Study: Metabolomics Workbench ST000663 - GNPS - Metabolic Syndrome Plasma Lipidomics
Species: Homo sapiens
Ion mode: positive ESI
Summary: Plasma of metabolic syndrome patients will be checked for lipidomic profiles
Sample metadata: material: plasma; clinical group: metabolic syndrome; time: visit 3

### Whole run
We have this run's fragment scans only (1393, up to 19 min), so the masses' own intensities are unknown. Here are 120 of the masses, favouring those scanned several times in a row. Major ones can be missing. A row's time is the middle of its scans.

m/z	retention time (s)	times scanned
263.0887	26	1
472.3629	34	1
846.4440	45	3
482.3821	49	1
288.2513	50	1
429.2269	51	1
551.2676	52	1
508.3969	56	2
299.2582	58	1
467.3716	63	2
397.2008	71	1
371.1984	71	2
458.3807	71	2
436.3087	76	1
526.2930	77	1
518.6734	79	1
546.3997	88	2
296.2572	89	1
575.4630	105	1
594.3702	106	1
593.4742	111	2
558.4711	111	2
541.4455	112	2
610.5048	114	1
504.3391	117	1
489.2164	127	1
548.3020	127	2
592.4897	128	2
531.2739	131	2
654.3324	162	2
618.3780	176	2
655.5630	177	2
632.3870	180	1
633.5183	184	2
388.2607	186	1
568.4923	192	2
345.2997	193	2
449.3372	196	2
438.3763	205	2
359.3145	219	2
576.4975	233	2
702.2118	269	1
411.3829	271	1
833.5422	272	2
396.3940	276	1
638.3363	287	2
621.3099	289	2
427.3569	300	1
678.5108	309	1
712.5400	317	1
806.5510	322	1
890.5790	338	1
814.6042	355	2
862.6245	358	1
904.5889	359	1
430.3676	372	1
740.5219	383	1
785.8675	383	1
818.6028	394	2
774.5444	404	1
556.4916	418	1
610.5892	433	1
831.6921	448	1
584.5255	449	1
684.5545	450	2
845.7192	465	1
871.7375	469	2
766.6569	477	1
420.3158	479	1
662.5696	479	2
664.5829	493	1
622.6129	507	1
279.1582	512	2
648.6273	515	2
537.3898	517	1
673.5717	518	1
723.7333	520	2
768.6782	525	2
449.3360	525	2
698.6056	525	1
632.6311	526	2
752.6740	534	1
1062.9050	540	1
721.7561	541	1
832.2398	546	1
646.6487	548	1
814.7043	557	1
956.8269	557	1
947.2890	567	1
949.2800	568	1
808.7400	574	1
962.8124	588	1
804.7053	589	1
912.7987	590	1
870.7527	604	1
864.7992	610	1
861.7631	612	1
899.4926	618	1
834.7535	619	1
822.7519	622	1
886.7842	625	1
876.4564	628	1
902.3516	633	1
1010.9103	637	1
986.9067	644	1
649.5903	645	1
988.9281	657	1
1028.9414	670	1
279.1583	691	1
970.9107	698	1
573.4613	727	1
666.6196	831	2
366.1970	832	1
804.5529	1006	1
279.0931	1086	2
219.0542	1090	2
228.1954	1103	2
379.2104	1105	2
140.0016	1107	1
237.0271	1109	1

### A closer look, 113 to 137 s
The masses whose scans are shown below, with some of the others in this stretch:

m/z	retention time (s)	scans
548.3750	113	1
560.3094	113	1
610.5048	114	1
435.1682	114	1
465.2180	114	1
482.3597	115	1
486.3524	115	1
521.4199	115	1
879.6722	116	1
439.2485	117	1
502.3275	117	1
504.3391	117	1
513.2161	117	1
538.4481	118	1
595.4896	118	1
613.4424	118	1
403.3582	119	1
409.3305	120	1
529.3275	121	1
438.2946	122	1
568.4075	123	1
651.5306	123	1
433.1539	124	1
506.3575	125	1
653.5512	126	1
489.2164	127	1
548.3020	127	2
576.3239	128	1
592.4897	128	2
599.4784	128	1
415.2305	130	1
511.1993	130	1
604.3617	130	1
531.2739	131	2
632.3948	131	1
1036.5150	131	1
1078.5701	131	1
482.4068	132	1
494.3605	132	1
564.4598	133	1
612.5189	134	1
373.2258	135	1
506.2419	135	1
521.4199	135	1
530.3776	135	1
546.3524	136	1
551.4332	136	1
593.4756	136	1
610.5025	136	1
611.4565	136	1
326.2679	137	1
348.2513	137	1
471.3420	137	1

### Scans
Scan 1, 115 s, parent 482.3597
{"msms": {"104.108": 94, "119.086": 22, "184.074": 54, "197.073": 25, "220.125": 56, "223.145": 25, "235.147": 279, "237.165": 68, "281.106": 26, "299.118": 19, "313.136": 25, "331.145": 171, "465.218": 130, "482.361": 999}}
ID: Ion formula C24H53NO6P+; adduct and structure open.

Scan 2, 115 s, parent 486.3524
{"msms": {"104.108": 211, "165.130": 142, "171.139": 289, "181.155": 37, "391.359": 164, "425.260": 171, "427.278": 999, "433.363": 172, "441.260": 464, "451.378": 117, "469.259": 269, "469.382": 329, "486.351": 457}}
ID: Ion formula probably C28H49NNaO4+. This ion alone may not settle the call.

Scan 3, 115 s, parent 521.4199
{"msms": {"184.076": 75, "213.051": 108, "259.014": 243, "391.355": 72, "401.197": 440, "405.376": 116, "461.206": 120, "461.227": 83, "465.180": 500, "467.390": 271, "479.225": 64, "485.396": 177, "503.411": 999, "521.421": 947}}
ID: C32H57O5+; most likely C32H56O5 as [M+H]+. No structure assigned. Confidence 0.72.
Annotated peaks: 391.355 C26H47O2+; 405.376 C27H49O2+; 467.390 C32H51O2+ loss of 3 H2O; 485.396 C32H53O3+ loss of 2 H2O; 503.411 C32H55O4+ loss of H2O; 521.421 C32H57O5+ (precursor)

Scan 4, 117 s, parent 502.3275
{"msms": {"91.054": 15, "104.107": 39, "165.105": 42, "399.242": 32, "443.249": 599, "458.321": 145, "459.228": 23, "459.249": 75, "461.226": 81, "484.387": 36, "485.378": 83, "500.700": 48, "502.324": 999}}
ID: Ion formula C24H50NNaO6P+; adduct and structure open. A better scan would help confirm this.

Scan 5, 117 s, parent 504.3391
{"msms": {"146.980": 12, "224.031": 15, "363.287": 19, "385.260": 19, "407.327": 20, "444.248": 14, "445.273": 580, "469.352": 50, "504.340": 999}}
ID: C24H52NNaO6P+; most likely C24H52NO6P as [M+Na]+. No structure assigned. Confidence 0.91.
Annotated peaks: 445.273 C21H43NaO6P+ loss of C3H9N; 504.340 C24H52NNaO6P+ (precursor)

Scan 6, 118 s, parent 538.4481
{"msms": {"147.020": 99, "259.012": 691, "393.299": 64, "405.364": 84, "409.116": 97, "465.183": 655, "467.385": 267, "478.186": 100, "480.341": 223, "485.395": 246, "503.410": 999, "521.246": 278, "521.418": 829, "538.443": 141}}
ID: Appears at about the same time as scan 3, and the two masses fit one molecule, C32H56O5, as [M+H]+ there and [M+NH4]+ here. That would make the ion C32H60NO5+.

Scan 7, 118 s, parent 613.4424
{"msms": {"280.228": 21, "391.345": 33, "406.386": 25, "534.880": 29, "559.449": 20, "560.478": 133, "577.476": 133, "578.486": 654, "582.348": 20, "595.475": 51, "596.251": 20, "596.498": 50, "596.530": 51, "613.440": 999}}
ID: Ion formula probably C36H62NaO6+. This ion alone may not settle the call.

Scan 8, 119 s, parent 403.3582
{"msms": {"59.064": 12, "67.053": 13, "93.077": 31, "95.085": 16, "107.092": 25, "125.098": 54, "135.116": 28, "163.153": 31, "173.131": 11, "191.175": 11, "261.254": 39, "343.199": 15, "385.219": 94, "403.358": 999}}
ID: Ion formula C27H47O2+; adduct and structure open. May be an in-source fragment.

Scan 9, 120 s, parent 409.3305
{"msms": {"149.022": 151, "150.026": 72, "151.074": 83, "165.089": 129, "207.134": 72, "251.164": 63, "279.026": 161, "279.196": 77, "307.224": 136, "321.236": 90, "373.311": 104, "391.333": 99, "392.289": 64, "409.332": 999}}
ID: Ion formula probably C25H45O4+. A better scan would help confirm this.

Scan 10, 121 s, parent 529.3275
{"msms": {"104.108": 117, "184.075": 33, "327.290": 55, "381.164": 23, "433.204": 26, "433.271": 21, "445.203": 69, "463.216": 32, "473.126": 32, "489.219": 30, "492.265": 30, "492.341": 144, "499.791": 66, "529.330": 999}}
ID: Fragments with one fitting formula: 104.108 C5H14NO+.

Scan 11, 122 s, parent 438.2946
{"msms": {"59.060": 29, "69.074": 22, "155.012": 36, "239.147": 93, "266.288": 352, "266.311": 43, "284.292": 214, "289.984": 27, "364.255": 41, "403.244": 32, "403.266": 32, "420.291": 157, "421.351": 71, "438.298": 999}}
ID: Ion formula C21H45NO6P+; adduct and structure open. A better scan would help confirm this.

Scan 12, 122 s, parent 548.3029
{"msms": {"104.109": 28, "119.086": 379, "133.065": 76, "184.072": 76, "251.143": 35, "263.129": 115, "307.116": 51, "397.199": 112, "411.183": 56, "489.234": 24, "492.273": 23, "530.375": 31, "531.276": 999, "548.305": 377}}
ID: Ion formula probably C33H42NO6+. A better scan would help confirm this. Confidence 0.51.
Annotated peaks: 119.086 C9H11+; 133.065 C9H9O+; 263.129 C15H19O4+; 307.116 C16H19O6+; 397.199 C24H29O5+; 411.183 C24H27O6+; 531.276 C33H39O6+ loss of NH3; 548.305 C33H42NO6+ (precursor)

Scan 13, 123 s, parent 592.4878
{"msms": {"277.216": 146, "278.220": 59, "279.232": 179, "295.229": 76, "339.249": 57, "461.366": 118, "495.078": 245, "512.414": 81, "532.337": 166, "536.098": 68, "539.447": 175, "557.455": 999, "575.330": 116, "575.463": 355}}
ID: Mass differences fit NH3 to 575.463, H2O + NH3 to 557.455.

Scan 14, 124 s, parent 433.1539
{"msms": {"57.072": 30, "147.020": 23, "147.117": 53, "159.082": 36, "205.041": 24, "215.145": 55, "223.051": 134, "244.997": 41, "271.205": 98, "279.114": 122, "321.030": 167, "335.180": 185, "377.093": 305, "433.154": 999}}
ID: Mass differences fit C4H8 to 377.093, H3PO4 to 335.180. Fragments with one fitting formula: 147.117 C11H15+.

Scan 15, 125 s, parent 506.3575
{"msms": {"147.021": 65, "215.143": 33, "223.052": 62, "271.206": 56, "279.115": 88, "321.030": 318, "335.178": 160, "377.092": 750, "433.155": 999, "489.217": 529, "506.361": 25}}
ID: Ion formula probably C26H53NO6P+. Some main peaks are unassigned, so the spectrum may be mixed.

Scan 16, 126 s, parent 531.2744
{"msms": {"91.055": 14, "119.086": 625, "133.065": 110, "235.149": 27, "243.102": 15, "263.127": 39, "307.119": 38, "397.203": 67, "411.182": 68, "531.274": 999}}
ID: Ion formula probably C33H39O6+. This ion alone may not settle the call. Confidence 0.59.
Annotated peaks: 119.086 C9H11+; 133.065 C9H9O+; 235.149 C18H19+; 263.127 C15H19O4+; 307.119 C16H19O6+; 397.203 C24H29O5+; 411.182 C24H27O6+; 531.274 C33H39O6+ (precursor)

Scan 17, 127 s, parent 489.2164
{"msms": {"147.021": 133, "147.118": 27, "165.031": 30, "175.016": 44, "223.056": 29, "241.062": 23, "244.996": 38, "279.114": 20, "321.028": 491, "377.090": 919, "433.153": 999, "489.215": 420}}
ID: Ion formula probably C23H39O7P2+. This ion alone may not settle the call. Confidence 0.66.
Annotated peaks: 147.021 C5H8O3P+; 175.016 C6H8O4P+; 321.028 C11H15O7P2+; 377.090 C15H23O7P2+; 433.153 C19H31O7P2+ loss of C4H8; 489.215 C23H39O7P2+ (precursor)

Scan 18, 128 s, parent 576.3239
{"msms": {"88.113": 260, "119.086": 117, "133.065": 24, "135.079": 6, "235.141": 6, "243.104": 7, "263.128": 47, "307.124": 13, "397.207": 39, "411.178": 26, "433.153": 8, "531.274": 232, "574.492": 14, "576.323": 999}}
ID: Fragments with one fitting formula: 119.086 C9H11+, 88.113 C5H14N+.

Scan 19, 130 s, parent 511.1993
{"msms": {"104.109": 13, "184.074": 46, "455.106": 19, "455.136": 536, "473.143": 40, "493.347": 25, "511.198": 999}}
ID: Ion formula probably C23H38NaO7P2+. This ion alone may not settle the call. Confidence 0.73.
Annotated peaks: 455.136 C19H30NaO7P2+ loss of C4H8; 511.198 C23H38NaO7P2+ (precursor)

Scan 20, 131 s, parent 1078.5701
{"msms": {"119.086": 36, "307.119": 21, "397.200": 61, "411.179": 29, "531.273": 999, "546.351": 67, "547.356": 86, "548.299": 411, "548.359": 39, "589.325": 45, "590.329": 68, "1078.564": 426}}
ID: Ion formula probably C66H80NO12+. This ion alone may not settle the call. Some main peaks are unassigned, so the spectrum may be mixed.

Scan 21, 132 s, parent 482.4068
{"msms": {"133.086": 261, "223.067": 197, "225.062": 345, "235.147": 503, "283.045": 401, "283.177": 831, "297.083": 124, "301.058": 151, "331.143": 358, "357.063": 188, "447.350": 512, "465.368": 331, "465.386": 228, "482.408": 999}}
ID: Ion formula probably C25H56NO7+. A better scan would help confirm this.

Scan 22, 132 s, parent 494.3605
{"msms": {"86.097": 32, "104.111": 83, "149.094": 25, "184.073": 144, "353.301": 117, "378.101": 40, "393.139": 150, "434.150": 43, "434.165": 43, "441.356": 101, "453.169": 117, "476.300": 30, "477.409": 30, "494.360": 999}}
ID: Ion formula probably C25H53NO6P+.

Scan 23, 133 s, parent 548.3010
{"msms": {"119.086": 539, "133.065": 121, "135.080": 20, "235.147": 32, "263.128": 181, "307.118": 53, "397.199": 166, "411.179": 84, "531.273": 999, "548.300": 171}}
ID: C33H42NO6+; most likely C33H38O6 as [M+NH4]+. No structure assigned. Confidence 0.90.
Annotated peaks: 119.086 C9H11+; 133.065 C9H9O+; 263.128 C15H19O4+; 307.118 C16H19O6+; 397.199 C24H29O5+; 411.179 C24H27O6+; 531.273 C33H39O6+ loss of NH3; 548.300 C33H42NO6+ (precursor)

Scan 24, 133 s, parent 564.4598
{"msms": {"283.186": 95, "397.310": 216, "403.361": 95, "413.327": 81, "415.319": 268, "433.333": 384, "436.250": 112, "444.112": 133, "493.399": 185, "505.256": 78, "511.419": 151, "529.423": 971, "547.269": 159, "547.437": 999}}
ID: Mass differences fit NH3 to 547.437, H2O + NH3 to 529.423.

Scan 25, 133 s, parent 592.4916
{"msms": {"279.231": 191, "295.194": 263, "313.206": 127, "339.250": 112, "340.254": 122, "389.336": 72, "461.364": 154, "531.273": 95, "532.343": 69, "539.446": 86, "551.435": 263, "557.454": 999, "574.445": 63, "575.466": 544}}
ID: Ion formula probably C36H66NO5+. Confidence 0.66.
Annotated peaks: 279.231 C18H31O2+; 295.194 C20H25NO+•; 313.206 C20H27NO2+•; 461.364 C29H49O4+; 539.446 C36H59O3+ loss of 2 H2O + NH3; 557.454 C36H61O4+ loss of H2O + NH3; 575.466 C36H63O5+ loss of NH3

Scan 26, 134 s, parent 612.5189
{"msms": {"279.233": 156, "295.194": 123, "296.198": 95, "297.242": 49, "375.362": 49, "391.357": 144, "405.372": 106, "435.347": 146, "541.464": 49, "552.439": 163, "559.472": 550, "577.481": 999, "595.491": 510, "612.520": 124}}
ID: C36H70NO6+; most likely C36H66O6 as [M+NH4]+. No structure assigned. Confidence 0.85.
Annotated peaks: 279.233 C18H31O2+; 297.242 C18H33O3+; 375.362 C26H47O+; 391.357 C26H47O2+; 405.372 C27H49O2+; 541.464 C36H61O3+; 552.439 C33H60O6+•; 559.472 C36H63O4+ loss of 2 H2O + NH3; 577.481 C36H65O5+ loss of H2O + NH3; 595.491 C36H67O6+ loss of NH3; 612.520 C36H70NO6+ (precursor)

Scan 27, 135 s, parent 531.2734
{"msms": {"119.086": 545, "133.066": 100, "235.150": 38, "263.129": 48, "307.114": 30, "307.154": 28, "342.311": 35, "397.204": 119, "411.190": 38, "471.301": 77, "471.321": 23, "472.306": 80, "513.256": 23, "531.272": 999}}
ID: Elutes with scan 23, and the two masses fit one molecule, C33H38O6, as [M+NH4]+ there and [M+H]+ here. The ion is then C33H39O6+.
Annotated peaks: 119.086 C9H11+; 133.066 C9H9O+; 235.150 C18H19+; 263.129 C15H19O4+; 307.154 C17H23O5+; 397.204 C24H29O5+; 531.272 C33H39O6+ (precursor)

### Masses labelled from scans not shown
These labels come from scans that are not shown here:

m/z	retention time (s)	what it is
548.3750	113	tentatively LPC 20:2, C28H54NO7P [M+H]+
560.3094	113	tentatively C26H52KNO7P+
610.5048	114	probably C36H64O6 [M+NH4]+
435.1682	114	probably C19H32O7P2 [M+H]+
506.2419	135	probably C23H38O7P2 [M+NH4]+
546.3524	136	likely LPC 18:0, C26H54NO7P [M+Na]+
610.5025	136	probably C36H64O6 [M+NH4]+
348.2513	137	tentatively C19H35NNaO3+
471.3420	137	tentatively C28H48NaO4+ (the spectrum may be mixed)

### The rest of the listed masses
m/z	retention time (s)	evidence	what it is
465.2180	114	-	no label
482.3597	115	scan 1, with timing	probably [M+H]+ of the molecule that gives 504.3391 (C24H52NO6P)
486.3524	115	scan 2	tentatively C28H49NNaO4+
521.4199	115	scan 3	probably C32H56O5 [M+H]+
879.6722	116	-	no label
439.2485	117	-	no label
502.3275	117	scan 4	probably C24H50NNaO6P+
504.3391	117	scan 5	probably C24H52NO6P [M+Na]+
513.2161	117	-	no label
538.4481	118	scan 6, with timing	probably [M+NH4]+ of the molecule that gives 521.4199 (C32H56O5)
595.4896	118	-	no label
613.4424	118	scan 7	tentatively C36H62NaO6+
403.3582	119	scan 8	probably C27H47O2+
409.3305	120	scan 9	tentatively C25H45O4+
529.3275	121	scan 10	no label
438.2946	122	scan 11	probably C21H45NO6P+
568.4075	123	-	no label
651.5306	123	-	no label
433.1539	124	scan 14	no label
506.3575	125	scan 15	tentatively C26H53NO6P+ (the spectrum may be mixed)
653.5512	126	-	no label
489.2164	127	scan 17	tentatively C23H39O7P2+
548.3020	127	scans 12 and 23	probably C33H38O6 [M+NH4]+
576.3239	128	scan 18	no label
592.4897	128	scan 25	tentatively C36H66NO5+
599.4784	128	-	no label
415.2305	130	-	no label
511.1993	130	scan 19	tentatively C23H38NaO7P2+
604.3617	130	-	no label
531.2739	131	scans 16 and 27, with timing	probably [M+H]+ of the molecule that gives 548.3020 (C33H38O6)
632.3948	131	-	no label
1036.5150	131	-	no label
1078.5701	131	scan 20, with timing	probably [2M+NH4]+ of the molecule that gives 548.3020 (C33H38O6)
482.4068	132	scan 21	tentatively C25H56NO7+
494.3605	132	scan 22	tentatively C25H53NO6P+
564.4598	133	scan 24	no label
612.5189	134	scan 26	probably C36H66O6 [M+NH4]+
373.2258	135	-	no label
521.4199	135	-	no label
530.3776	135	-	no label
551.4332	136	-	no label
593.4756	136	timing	probably [M+H]+ of the molecule that gives 610.5025 (C36H64O6)
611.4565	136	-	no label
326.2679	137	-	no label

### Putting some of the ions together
- At 115 s, 2 masses probably come from one molecule, C32H56O5: 521.4199 [M+H]+ and 538.4481 [M+NH4]+.
- At 117 s, 2 masses probably come from one molecule, C24H52NO6P: 504.3391 [M+Na]+ and 482.3597 [M+H]+.
- At 127 s, 3 masses probably come from one molecule, C33H38O6: 548.3020 [M+NH4]+, 531.2739 [M+H]+ and 1078.5701 [2M+NH4]+.
- At 136 s, 2 masses probably come from one molecule, C36H64O6: 610.5025 [M+NH4]+ and 593.4756 [M+H]+.